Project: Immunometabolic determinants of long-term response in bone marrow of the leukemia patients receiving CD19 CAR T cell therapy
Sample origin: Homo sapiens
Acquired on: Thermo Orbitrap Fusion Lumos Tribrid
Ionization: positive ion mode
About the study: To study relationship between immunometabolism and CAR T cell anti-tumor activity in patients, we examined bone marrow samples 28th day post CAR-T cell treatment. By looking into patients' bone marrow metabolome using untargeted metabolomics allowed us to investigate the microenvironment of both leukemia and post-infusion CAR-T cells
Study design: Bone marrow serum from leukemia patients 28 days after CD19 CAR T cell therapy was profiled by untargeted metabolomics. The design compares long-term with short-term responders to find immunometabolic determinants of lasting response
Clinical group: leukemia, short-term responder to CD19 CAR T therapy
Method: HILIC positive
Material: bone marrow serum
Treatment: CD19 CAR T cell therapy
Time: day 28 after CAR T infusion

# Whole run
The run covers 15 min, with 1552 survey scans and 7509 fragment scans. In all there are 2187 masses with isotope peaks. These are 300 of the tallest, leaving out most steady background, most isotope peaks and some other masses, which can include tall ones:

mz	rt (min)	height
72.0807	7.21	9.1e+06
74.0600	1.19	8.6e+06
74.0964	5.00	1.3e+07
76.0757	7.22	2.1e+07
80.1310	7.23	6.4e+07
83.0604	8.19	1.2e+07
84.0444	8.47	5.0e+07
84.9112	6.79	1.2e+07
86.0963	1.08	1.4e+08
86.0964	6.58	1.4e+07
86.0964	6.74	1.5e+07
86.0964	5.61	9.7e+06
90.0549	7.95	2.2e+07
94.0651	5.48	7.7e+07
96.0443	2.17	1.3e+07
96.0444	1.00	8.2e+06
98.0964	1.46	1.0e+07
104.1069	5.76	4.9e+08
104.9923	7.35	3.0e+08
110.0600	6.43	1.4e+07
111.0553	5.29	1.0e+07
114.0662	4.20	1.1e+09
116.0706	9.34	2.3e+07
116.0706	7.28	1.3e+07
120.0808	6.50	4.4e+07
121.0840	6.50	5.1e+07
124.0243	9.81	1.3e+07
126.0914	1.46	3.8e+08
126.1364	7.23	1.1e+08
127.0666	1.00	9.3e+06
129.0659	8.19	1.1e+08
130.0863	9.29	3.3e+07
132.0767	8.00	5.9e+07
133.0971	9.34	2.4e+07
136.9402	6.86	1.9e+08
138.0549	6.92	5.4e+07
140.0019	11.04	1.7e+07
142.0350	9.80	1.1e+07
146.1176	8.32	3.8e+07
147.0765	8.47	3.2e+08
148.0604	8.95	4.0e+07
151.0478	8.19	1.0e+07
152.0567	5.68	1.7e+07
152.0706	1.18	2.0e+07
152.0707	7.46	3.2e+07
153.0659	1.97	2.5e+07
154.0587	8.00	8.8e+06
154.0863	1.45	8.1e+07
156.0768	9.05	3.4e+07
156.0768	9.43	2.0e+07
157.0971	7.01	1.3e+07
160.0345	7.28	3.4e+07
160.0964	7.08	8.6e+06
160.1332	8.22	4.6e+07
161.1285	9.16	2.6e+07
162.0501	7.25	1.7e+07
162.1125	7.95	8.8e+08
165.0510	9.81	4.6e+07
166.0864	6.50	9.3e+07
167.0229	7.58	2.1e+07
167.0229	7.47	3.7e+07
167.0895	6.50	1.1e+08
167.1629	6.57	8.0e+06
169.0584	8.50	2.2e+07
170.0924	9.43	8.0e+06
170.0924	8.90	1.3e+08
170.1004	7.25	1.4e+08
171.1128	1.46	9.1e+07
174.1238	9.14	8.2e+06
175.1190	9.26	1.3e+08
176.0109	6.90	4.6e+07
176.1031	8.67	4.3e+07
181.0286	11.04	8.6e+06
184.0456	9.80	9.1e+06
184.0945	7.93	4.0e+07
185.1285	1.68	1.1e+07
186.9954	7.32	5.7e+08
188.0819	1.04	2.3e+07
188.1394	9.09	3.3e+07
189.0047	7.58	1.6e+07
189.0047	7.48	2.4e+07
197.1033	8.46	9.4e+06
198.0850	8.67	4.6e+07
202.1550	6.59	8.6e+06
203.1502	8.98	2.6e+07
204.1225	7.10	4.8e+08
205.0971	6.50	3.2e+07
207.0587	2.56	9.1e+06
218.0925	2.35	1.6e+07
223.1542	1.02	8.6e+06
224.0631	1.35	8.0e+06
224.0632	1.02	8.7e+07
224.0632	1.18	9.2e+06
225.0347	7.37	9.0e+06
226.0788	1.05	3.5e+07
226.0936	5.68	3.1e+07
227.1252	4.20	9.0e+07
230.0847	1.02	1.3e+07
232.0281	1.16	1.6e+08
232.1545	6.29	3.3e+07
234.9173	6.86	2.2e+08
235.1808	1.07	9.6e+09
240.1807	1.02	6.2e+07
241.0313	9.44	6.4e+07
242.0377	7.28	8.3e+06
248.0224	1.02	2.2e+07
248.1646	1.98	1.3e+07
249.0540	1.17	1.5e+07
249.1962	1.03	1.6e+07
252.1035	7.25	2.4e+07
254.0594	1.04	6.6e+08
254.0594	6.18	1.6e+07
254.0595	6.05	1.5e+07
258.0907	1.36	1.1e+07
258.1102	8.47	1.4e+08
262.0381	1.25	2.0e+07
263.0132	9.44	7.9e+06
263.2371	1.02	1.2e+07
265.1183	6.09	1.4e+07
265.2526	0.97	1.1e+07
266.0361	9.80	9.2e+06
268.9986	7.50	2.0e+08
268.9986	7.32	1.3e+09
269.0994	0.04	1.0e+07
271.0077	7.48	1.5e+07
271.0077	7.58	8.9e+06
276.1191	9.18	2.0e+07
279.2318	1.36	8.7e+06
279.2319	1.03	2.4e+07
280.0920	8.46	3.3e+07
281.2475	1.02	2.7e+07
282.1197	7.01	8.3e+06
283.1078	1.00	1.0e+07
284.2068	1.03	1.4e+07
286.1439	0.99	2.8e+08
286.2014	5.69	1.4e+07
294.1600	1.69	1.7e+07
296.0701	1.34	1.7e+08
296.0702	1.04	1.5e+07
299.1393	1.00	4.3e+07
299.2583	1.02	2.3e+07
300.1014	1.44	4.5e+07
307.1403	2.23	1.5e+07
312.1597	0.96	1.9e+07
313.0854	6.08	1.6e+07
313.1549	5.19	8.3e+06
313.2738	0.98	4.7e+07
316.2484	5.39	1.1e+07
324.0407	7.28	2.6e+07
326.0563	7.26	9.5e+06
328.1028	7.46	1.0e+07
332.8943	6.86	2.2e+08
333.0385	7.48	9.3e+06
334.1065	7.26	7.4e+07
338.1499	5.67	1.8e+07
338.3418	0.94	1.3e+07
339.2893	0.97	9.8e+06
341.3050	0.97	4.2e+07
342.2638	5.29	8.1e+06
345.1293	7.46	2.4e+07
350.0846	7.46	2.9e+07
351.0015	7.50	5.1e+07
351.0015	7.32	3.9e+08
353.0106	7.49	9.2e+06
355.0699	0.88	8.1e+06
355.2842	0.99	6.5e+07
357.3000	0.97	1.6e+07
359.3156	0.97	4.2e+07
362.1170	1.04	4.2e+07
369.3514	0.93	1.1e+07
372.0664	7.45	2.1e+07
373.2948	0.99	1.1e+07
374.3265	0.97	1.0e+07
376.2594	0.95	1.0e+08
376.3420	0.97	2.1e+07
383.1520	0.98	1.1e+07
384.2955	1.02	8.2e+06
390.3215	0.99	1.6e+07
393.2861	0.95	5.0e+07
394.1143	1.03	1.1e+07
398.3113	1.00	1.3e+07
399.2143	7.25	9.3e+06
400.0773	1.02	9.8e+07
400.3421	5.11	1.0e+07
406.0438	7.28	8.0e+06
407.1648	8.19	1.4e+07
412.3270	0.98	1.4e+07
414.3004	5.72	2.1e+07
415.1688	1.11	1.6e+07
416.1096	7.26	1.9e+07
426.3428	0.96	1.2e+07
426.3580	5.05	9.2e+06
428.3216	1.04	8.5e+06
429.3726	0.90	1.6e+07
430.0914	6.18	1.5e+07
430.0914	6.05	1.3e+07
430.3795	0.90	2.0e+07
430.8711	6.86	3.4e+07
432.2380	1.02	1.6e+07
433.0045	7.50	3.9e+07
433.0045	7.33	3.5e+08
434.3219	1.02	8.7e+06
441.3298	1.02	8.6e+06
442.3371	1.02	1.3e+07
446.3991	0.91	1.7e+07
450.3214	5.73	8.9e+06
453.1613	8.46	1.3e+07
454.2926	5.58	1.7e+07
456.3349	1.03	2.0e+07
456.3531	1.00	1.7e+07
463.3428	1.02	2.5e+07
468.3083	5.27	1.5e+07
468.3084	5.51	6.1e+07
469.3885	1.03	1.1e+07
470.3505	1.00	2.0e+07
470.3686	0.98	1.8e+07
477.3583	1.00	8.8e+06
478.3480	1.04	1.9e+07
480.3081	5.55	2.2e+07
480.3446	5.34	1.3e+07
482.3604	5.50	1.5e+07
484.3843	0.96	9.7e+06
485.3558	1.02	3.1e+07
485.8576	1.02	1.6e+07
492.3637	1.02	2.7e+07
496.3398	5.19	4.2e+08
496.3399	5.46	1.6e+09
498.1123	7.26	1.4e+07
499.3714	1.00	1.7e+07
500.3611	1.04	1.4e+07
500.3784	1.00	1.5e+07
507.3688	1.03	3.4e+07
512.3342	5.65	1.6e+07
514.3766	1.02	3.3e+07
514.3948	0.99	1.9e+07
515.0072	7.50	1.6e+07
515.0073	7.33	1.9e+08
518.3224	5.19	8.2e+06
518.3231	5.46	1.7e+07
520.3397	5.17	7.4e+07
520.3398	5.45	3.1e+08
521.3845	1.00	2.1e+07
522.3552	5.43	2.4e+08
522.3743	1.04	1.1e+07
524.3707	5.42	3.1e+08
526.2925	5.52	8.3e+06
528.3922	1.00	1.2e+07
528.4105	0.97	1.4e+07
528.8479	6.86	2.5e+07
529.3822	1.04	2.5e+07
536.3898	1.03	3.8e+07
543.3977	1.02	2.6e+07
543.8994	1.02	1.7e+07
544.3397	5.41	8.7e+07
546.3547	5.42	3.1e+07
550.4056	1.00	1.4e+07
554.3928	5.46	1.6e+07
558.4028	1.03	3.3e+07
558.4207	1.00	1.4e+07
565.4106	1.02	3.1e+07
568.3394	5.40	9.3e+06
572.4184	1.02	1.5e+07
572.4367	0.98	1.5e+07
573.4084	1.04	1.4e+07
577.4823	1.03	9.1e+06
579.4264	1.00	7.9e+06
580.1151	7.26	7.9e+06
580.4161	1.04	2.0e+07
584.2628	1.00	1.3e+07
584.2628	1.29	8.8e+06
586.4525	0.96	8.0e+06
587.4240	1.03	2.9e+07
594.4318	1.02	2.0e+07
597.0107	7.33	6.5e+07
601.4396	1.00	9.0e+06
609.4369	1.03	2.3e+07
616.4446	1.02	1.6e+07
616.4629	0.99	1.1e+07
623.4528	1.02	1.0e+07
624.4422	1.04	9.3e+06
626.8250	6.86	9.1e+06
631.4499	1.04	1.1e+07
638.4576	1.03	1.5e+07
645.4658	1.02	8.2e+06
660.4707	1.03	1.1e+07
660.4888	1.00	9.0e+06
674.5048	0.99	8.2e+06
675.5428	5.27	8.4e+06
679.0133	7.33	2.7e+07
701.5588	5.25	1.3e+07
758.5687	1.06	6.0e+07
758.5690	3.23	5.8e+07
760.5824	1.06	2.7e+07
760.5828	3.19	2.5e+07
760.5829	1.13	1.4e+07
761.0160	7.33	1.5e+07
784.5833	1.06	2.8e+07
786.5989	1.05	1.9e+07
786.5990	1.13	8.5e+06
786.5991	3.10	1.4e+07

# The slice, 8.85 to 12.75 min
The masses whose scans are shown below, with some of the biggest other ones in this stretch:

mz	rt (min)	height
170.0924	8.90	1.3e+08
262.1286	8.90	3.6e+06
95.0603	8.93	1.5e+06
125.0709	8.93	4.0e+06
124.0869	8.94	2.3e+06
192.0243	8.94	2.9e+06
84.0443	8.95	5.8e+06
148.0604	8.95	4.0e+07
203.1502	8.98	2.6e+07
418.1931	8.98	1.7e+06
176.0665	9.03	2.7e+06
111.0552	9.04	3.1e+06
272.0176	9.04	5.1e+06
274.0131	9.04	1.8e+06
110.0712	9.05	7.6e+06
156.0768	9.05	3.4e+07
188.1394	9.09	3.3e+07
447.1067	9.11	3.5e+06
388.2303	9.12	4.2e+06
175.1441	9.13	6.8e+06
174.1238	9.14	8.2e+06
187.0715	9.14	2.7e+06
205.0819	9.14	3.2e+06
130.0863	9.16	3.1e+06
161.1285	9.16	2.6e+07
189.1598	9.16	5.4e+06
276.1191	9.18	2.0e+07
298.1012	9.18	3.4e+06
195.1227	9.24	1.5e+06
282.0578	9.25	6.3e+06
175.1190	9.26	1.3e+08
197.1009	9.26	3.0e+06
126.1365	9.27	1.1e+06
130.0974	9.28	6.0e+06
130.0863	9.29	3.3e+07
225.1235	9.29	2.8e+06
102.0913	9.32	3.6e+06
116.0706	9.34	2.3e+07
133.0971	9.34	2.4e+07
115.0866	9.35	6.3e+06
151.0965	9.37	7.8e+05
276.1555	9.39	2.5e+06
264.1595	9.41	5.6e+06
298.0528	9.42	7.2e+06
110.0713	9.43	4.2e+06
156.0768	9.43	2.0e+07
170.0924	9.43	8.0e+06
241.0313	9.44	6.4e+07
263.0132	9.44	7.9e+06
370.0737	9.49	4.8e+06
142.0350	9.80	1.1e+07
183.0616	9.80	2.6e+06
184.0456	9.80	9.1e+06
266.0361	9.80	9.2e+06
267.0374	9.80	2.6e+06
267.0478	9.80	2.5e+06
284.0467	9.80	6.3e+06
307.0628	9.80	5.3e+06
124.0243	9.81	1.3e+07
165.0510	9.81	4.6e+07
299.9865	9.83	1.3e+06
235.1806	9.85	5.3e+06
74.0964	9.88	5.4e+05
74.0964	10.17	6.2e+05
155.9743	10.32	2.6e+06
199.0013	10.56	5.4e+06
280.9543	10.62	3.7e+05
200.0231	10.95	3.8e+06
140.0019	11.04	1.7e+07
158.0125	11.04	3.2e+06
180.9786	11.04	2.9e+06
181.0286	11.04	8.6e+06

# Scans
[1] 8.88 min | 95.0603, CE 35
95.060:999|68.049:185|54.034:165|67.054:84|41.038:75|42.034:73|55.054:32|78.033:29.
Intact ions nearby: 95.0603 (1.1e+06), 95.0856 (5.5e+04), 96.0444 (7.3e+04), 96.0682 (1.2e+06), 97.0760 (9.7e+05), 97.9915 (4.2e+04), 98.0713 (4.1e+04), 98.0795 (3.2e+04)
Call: Ion formula C5H7N2+; adduct and structure open.
Assigned peaks: m/z 41.038 C3H5+ loss of C2H2N2 | m/z 42.034 C2H4N+ loss of C3H3N | m/z 54.034 C3H4N+ loss of C2H3N | m/z 55.054 C4H7+ loss of CN2 | m/z 68.049 C4H6N+ loss of HCN | m/z 78.033 C5H4N+ loss of NH3 | m/z 95.060 C5H7N2+ (precursor)

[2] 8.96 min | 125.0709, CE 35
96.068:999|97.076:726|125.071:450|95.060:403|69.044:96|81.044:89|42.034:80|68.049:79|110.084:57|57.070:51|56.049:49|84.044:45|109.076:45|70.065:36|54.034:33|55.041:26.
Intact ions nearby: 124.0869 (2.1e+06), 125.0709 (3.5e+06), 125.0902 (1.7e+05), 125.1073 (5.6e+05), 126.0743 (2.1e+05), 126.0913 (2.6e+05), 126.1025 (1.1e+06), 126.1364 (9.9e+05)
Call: Ion formula C6H9N2O+; adduct and structure open.
Assigned peaks: m/z 42.034 C2H4N+ loss of C4H5NO | m/z 56.049 C3H6N+ loss of C3H3NO | m/z 57.070 C4H9+ loss of C2N2O | m/z 68.049 C4H6N+ loss of C2H3NO | m/z 69.044 C3H5N2+ loss of C3H4O | m/z 81.044 C4H5N2+ loss of C2H4O | m/z 84.044 C4H6NO+ loss of C2H3N | m/z 95.060 C5H7N2+ loss of CH2O | m/z 97.076 C5H9N2+ loss of CO | m/z 125.071 C6H9N2O+ (precursor)

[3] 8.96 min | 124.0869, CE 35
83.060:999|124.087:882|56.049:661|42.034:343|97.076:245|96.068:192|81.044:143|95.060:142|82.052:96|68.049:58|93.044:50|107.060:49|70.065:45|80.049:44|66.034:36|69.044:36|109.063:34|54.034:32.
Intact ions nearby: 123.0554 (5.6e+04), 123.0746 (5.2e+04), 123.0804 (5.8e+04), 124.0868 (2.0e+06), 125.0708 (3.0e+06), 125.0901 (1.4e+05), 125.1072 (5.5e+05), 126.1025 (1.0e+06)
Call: Ion formula C6H10N3+; adduct and structure open. May be an in-source fragment.
Assigned peaks: m/z 42.034 C2H4N+ loss of C4H6N2 | m/z 56.049 C3H6N+ loss of C3H4N2 | m/z 68.049 C4H6N+ loss of C2H4N2 | m/z 70.065 C4H8N+ loss of C2H2N2 | m/z 80.049 C5H6N+ loss of CH4N2 | m/z 81.044 C4H5N2+ loss of C2H5N | m/z 83.060 C4H7N2+ loss of C2H3N | m/z 93.044 C5H5N2+ loss of CH5N | m/z 95.060 C5H7N2+ loss of CH3N | m/z 97.076 C5H9N2+ loss of HCN | m/z 107.060 C6H7N2+ loss of NH3 | m/z 124.087 C6H10N3+ (precursor)

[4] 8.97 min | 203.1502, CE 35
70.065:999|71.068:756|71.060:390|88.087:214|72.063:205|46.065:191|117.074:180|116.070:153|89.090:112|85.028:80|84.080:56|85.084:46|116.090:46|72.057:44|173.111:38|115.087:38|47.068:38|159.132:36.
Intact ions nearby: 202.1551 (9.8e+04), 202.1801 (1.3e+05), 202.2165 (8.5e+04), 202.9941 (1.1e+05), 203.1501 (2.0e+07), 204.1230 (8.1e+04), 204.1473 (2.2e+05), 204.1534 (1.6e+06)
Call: C8H19N4O2+; most likely C8H18N4O2 as [M+H]+. No structure assigned.
Candidates for C8H18N4O2 [M+H]+, with the chance of each: Symmetric dimethylarginine, CN=C(NC)NCCCC(N)C(=O)O, p=0.37 | C[N+](C)=C(N)NCCCC(N)C(=O)[O-], p=0.05 | other, p=0.58
Assigned peaks: m/z 46.065 C2H8N+ | m/z 70.065 C4H8N+ | m/z 71.060 C3H7N2+ | m/z 84.080 C5H10N+ | m/z 85.028 C4H5O2+ | m/z 88.087 C3H10N3+ | m/z 116.070 C5H10NO2+ loss of C3H9N3

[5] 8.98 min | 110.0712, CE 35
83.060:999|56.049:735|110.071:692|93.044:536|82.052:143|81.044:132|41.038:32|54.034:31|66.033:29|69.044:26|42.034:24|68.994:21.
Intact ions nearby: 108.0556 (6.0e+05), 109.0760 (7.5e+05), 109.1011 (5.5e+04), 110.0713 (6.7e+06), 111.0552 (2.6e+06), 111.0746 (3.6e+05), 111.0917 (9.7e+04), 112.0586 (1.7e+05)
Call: Ion formula C5H8N3+; adduct and structure open. May be an in-source fragment.
Assigned peaks: m/z 56.049 C3H6N+ loss of C2H2N2 | m/z 81.044 C4H5N2+ loss of CH3N | m/z 83.060 C4H7N2+ loss of HCN | m/z 93.044 C5H5N2+ loss of NH3 | m/z 110.071 C5H8N3+ (precursor)

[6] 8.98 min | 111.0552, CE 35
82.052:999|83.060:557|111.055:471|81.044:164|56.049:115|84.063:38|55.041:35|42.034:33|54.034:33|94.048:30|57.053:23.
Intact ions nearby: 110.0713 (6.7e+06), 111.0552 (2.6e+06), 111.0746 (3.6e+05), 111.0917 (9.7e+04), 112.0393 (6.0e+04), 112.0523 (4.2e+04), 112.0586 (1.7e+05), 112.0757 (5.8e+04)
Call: Ion formula C5H7N2O+; adduct and structure open. Likely class: Azoles.
Assigned peaks: m/z 56.049 C3H6N+ loss of C2HNO | m/z 81.044 C4H5N2+ loss of CH2O | m/z 83.060 C4H7N2+ loss of CO | m/z 111.055 C5H7N2O+ (precursor)

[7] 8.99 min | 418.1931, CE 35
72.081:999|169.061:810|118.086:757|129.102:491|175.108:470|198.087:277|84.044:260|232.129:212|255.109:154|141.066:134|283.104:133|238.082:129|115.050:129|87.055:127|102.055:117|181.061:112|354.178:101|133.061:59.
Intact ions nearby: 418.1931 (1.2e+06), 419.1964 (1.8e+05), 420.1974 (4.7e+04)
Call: C16H28N5O8+; most likely C16H27N5O8 as [M+H]+. No structure assigned.
Candidates for C16H27N5O8 [M+H]+, with the chance of each: CC(C)C(NC(=O)CNC(=O)CNC(=O)CNC(=O)C(N)CCC(=O)O)C(=O)O (in silico), p=0.21 | other, p=0.79
Assigned peaks: m/z 72.081 C4H10N+ | m/z 84.044 C4H6NO+ | m/z 87.055 C3H7N2O+ | m/z 102.055 C4H8NO2+ | m/z 115.050 C4H7N2O2+ | m/z 118.086 C5H12NO2+ | m/z 129.102 C6H13N2O+ | m/z 133.061 C4H9N2O3+ | m/z 141.066 C6H9N2O2+ | m/z 169.061 C7H9N2O3+ | m/z 175.108 C7H15N2O3+ | m/z 181.061 C8H9N2O3+ | m/z 198.087 C8H12N3O3+ | m/z 232.129 C9H18N3O4+ | m/z 283.104 C13H17NO6+•

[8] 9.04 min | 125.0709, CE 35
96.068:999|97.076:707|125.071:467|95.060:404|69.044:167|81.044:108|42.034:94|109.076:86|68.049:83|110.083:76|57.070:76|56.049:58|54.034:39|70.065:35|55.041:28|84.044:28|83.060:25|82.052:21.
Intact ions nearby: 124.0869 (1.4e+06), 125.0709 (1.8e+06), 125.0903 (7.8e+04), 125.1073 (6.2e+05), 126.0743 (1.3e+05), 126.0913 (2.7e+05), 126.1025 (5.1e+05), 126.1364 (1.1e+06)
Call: Ion formula C6H9N2O+; adduct and structure open.
Assigned peaks: m/z 42.034 C2H4N+ loss of C4H5NO | m/z 56.049 C3H6N+ loss of C3H3NO | m/z 57.070 C4H9+ loss of C2N2O | m/z 68.049 C4H6N+ loss of C2H3NO | m/z 69.044 C3H5N2+ loss of C3H4O | m/z 81.044 C4H5N2+ loss of C2H4O | m/z 95.060 C5H7N2+ loss of CH2O | m/z 97.076 C5H9N2+ loss of CO | m/z 125.071 C6H9N2O+ (precursor)

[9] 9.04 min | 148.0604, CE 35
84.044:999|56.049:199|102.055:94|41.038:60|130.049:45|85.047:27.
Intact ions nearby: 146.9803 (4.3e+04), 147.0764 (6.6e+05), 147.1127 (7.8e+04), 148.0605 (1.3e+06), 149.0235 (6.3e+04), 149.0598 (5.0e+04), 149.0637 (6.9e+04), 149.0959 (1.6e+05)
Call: [M+H]+ of glutamic acid (C5H9NO4); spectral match. NC(CCC(=O)O)C(=O)O.
Assigned peaks: m/z 41.038 C3H5+ | m/z 56.049 C3H6N+ loss of C2H4O4 | m/z 84.044 C4H6NO+ loss of CH2O2 + H2O | m/z 102.055 C4H8NO2+ loss of CH2O2

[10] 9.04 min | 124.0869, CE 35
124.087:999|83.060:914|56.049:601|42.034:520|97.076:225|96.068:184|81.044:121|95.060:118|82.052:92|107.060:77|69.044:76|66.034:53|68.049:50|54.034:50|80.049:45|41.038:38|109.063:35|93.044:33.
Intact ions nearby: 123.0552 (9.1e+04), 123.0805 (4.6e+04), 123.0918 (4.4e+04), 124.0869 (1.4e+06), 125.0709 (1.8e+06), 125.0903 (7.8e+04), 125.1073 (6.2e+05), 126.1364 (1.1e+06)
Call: Ion formula C6H10N3+; adduct and structure open.
Assigned peaks: m/z 41.038 C3H5+ loss of C3H5N3 | m/z 42.034 C2H4N+ loss of C4H6N2 | m/z 54.034 C3H4N+ loss of C3H6N2 | m/z 56.049 C3H6N+ loss of C3H4N2 | m/z 66.034 C4H4N+ loss of C2H6N2 | m/z 68.049 C4H6N+ loss of C2H4N2 | m/z 69.044 C3H5N2+ loss of C3H5N | m/z 80.049 C5H6N+ loss of CH4N2 | m/z 81.044 C4H5N2+ loss of C2H5N | m/z 83.060 C4H7N2+ loss of C2H3N | m/z 95.060 C5H7N2+ loss of CH3N | m/z 97.076 C5H9N2+ loss of HCN | m/z 107.060 C6H7N2+ loss of NH3 | m/z 124.087 C6H10N3+ (precursor)

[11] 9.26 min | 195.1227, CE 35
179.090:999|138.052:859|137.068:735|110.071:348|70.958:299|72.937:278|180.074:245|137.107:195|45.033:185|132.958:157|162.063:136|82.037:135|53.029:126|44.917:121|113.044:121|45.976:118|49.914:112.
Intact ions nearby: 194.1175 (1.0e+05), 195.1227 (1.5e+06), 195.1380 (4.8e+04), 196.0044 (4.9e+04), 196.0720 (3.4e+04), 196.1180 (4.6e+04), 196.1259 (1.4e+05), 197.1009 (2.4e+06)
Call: Best ion formula, uncertain: C8H19O5+. Some main peaks are unassigned, so the spectrum may be mixed.

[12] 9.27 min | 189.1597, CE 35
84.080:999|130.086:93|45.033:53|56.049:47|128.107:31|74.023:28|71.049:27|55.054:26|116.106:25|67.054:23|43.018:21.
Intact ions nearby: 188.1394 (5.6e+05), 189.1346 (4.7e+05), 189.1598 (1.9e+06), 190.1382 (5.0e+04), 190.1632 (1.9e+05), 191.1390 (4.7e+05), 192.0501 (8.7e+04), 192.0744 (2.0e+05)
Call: Ion formula C9H21N2O2+; adduct and structure open. A better scan would help confirm this.
Assigned peaks: m/z 45.033 C2H5O+ | m/z 56.049 C3H6N+ | m/z 84.080 C5H10N+ | m/z 130.086 C6H12NO2+ loss of C3H9N

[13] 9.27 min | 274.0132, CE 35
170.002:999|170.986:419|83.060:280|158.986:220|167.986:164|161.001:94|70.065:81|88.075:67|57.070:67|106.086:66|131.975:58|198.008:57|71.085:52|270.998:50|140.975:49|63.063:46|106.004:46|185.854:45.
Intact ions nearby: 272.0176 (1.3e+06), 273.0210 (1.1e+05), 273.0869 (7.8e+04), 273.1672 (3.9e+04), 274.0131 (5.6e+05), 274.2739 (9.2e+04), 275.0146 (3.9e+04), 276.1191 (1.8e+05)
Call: Small ions: 83.060 C4H7N2+, 71.085 C5H11+, 70.065 C4H8N+, 57.070 C4H9+. Formula candidates: C8H8N3O6S+ 0.35. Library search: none.

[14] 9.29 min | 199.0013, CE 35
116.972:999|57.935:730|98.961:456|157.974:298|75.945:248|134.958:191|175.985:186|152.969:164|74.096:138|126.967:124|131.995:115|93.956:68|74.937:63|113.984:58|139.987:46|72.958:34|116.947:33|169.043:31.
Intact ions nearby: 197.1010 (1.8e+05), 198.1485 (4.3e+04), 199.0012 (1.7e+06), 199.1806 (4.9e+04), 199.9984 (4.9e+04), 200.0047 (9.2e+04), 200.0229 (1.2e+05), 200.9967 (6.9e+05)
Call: Reads as inorganic or metal-containing ion.

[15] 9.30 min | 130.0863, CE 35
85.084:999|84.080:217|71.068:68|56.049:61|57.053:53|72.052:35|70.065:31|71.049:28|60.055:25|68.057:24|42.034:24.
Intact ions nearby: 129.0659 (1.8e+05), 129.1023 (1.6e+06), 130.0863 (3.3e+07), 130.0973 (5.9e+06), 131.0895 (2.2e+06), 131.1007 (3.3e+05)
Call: Ion formula C6H12NO2+; adduct and structure open. May be an in-source fragment. Some main peaks are unassigned, so the spectrum may be mixed.

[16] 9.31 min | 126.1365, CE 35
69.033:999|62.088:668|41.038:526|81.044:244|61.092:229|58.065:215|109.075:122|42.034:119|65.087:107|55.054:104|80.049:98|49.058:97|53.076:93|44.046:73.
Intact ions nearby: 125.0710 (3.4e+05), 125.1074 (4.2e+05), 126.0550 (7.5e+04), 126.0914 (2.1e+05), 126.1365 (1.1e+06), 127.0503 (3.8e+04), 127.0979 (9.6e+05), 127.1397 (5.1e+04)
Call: No confident formula. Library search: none.

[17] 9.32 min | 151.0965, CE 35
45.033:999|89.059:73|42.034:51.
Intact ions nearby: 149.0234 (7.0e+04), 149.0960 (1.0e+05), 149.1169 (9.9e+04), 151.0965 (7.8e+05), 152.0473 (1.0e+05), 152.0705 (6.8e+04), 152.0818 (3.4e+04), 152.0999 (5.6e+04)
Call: [M+H]+ of C6H14O4, probably Triethylene glycol, OCCOCCOCCO.
Candidates for C6H14O4 [M+H]+, with the chance of each: Triethylene glycol, OCCOCCOCCO, p=0.77 | other, p=0.23
Assigned peaks: m/z 45.033 C2H5O+ | m/z 89.059 C4H9O2+ loss of C2H6O2

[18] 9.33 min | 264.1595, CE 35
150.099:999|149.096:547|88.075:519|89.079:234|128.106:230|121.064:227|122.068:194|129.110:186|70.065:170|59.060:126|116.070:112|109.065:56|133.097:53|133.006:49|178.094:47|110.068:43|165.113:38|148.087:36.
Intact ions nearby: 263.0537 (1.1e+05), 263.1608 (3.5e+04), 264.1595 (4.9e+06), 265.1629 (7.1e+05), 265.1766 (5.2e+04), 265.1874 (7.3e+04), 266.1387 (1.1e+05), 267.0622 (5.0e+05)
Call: C15H22NO3+; most likely C15H21NO3 as [M+H]+. No structure assigned.
Candidates for C15H21NO3 [M+H]+, with the chance of each: 1-(4-methoxyphenyl)-2-methyl-2-morpholin-4-ylpropan-1-one, COc1ccc(C(=O)C(C)(C)N2CCOCC2)cc1, p=0.27 | 1-(3-methoxyphenyl)-2-methyl-2-morpholin-4-ylpropan-1-one, COc1cccc(C(=O)C(C)(C)N2CCOCC2)c1, p=0.05 | 2-(4-methoxyphenyl)-2-methyl-1-morpholin-4-ylpropan-1-one, COc1ccc(C(C)(C)C(=O)N2CCOCC2)cc1, p=0.04 | other, p=0.64
Assigned peaks: m/z 70.065 C4H8N+ | m/z 88.075 C4H10NO+ | m/z 109.065 C7H9O+ | m/z 116.070 C5H10NO2+ | m/z 121.064 C8H9O+ | m/z 128.106 C7H14NO+ | m/z 149.096 C10H13O+

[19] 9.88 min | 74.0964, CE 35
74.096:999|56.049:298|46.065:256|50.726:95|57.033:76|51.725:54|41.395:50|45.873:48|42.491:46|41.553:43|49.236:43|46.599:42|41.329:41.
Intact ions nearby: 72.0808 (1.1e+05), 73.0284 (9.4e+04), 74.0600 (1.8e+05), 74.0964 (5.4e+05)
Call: Ion formula C4H12N+; adduct and structure open.

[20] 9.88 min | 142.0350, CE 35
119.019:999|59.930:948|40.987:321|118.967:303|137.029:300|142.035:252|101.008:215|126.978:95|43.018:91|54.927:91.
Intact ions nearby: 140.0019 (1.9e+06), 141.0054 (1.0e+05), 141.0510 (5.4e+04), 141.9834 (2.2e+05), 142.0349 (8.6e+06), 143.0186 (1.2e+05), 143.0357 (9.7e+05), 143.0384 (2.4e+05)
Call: Probably not a sample metabolite as such: magnesium adduct ion, MgC4H8NO3+.

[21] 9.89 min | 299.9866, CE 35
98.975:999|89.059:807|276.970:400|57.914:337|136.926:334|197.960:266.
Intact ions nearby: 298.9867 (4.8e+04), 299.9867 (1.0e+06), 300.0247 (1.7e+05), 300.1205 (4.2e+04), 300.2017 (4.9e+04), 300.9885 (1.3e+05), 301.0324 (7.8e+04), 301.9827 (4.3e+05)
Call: Reads as inorganic or metal-containing ion.

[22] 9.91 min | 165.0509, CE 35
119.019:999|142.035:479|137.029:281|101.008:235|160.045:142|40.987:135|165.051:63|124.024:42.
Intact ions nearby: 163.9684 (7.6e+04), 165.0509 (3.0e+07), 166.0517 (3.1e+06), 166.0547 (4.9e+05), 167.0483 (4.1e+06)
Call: Probably not a sample metabolite as such: magnesium adduct ion, MgC6H9N2O2+.

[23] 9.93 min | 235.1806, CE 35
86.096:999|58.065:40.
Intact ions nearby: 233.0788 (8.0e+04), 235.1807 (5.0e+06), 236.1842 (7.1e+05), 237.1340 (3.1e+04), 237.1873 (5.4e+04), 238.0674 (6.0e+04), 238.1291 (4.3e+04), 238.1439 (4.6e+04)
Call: C14H23N2O+; most likely C14H22N2O as [M+H]+. No structure assigned.
Assigned peaks: m/z 58.065 C3H8N+ | m/z 86.096 C5H12N+

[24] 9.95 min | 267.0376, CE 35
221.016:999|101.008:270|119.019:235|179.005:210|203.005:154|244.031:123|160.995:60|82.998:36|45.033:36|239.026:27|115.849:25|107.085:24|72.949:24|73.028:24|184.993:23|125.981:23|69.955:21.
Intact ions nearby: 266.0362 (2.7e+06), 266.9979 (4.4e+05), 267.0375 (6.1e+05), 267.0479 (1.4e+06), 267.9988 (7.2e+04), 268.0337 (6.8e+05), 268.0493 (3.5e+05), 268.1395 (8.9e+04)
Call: Formula candidates: C14H10ClF2O+ 0.08. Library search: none. The spectrum may be mixed.

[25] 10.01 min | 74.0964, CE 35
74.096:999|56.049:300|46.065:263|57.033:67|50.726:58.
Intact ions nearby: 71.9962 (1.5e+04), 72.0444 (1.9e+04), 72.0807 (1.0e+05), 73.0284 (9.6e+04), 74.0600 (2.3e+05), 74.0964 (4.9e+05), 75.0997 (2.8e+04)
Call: Ion formula C4H12N+; adduct and structure open.

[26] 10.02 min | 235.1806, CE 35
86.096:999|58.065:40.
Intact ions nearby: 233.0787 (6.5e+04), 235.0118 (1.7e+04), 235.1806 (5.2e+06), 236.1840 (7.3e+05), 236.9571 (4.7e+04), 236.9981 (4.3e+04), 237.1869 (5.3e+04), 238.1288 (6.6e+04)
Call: C14H23N2O+; most likely C14H22N2O as [M+H]+. No structure assigned.
Assigned peaks: m/z 58.065 C3H8N+ | m/z 86.096 C5H12N+

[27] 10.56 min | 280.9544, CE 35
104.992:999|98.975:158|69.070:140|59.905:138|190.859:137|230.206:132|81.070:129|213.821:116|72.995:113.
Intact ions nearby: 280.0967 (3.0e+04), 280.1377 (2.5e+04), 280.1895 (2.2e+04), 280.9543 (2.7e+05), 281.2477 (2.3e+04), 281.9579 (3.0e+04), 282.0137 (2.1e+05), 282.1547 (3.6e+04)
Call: Small ions: 69.070 C5H9+. No confident formula. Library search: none.

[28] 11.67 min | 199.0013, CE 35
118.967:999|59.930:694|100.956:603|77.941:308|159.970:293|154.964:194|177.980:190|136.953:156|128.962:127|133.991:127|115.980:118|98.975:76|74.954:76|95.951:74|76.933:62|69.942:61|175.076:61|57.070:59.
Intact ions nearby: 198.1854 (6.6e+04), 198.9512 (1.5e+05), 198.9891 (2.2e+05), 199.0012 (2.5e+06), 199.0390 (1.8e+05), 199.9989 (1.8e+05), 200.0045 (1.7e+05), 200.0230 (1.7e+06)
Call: Reads as inorganic or metal-containing ion.

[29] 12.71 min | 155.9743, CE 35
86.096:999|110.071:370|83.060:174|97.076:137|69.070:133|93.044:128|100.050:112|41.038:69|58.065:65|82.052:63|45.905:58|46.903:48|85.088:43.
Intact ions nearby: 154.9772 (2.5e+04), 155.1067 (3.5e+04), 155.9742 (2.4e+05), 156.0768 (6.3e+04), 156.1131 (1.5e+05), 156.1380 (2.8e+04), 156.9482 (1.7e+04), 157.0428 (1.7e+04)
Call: No confident formula. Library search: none. The spectrum may be mixed.

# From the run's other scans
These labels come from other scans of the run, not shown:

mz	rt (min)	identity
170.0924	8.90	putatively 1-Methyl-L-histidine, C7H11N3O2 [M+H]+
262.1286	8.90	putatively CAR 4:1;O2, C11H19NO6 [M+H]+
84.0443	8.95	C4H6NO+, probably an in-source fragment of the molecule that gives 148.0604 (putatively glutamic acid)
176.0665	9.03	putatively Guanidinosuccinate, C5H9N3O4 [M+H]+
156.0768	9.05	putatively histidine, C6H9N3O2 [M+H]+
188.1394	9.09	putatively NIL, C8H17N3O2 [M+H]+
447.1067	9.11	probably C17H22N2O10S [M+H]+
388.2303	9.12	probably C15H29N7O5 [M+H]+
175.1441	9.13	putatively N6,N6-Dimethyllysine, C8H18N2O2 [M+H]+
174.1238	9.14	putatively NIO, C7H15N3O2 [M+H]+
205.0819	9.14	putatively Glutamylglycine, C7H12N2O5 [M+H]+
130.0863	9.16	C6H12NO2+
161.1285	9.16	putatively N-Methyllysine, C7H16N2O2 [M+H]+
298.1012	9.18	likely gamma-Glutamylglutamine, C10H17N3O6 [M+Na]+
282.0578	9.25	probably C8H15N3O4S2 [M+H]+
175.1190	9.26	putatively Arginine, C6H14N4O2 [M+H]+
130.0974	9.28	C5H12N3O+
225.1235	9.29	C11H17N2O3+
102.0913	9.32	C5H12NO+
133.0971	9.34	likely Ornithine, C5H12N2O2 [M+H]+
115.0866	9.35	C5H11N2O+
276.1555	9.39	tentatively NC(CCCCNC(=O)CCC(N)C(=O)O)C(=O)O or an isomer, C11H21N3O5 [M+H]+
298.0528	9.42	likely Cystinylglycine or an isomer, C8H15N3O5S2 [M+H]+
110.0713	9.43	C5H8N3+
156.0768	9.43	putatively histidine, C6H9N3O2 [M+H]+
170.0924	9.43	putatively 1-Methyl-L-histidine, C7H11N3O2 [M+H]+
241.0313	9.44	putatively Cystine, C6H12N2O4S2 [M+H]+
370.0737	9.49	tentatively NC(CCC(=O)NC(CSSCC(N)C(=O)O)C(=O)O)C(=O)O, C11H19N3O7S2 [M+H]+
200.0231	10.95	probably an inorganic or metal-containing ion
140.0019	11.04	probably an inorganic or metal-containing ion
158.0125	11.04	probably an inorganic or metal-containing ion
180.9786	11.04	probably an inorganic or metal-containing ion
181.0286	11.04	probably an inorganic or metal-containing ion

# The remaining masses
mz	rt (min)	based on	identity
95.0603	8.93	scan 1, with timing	C5H7N2+, probably an in-source fragment of the molecule that gives 125.0709 (C6H9N2O+)
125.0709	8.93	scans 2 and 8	C6H9N2O+
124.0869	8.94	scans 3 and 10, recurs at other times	C6H10N3+ (perhaps background, or a peak's tail)
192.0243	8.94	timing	probably [M+2Na-H]+ of the molecule that gives 148.0604 (putatively glutamic acid)
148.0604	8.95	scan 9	putatively glutamic acid, C5H9NO4 [M+H]+
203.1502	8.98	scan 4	probably C8H18N4O2 [M+H]+
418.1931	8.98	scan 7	probably C16H27N5O8 [M+H]+
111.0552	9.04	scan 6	C5H7N2O+
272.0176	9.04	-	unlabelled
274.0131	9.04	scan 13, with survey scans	probably an isotope peak of 272.0176
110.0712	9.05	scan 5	C5H8N3+
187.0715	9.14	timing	probably [M+H-H2O]+ of the molecule that gives 205.0819 (putatively Glutamylglycine)
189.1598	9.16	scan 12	probably C9H21N2O2+
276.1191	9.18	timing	probably [M+H]+ of the molecule that gives 298.1012 (likely gamma-Glutamylglutamine)
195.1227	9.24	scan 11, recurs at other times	tentatively C8H19O5+ (the spectrum may be mixed) (perhaps background, or a peak's tail)
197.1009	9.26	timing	probably [M+Na]+ of the molecule that gives 175.1190 (putatively Arginine)
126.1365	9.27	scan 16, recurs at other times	unlabelled (perhaps background, or a peak's tail)
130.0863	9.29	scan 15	probably C6H12NO2+ (the spectrum may be mixed)
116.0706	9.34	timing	probably [M+H-NH3]+ of the molecule that gives 133.0971 (likely Ornithine)
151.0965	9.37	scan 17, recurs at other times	likely Triethylene glycol, C6H14O4 [M+H]+, usually a lab contaminant (perhaps background, or a peak's tail)
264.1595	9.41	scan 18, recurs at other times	probably C15H21NO3 [M+H]+ (perhaps background, or a peak's tail)
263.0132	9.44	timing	probably [M+Na]+ of the molecule that gives 241.0313 (putatively Cystine)
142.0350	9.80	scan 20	probably a magnesium adduct ion
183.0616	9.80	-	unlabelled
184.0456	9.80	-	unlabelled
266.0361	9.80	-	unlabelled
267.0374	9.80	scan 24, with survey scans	probably an isotope peak of 266.0361
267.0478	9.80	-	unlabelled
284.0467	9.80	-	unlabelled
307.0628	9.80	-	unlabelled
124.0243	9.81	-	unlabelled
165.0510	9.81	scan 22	probably a magnesium adduct ion
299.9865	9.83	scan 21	probably an inorganic or metal-containing ion
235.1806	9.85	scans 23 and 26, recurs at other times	probably C14H22N2O [M+H]+ (perhaps background, or a peak's tail)
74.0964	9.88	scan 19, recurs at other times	probably C4H12N+ (perhaps background, or a peak's tail)
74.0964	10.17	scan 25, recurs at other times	probably C4H12N+ (perhaps background, or a peak's tail)
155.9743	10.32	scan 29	unlabelled
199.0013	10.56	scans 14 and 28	probably an inorganic or metal-containing ion
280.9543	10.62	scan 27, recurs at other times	unlabelled (perhaps background, or a peak's tail)

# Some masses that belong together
- At 8.95 min, 3 masses probably come from one molecule, putatively glutamic acid (C5H9NO4): 148.0604 [M+H]+, 192.0243 [M+2Na-H]+ and 84.0443 fragment.
- At 9.14 min, 2 masses probably come from one molecule, putatively Glutamylglycine (C7H12N2O5): 205.0819 [M+H]+ and 187.0715 [M+H-H2O]+.
- At 9.18 min, 2 masses probably come from one molecule, likely gamma-Glutamylglutamine (C10H17N3O6): 298.1012 [M+Na]+ and 276.1191 [M+H]+.
- At 9.26 min, 2 masses probably come from one molecule, putatively Arginine (C6H14N4O2): 175.1190 [M+H]+ and 197.1009 [M+Na]+.
- At 9.34 min, 2 masses probably come from one molecule, likely Ornithine (C5H12N2O2): 133.0971 [M+H]+ and 116.0706 [M+H-NH3]+.
- At 9.44 min, 2 masses probably come from one molecule, putatively Cystine (C6H12N2O4S2): 241.0313 [M+H]+ and 263.0132 [M+Na]+.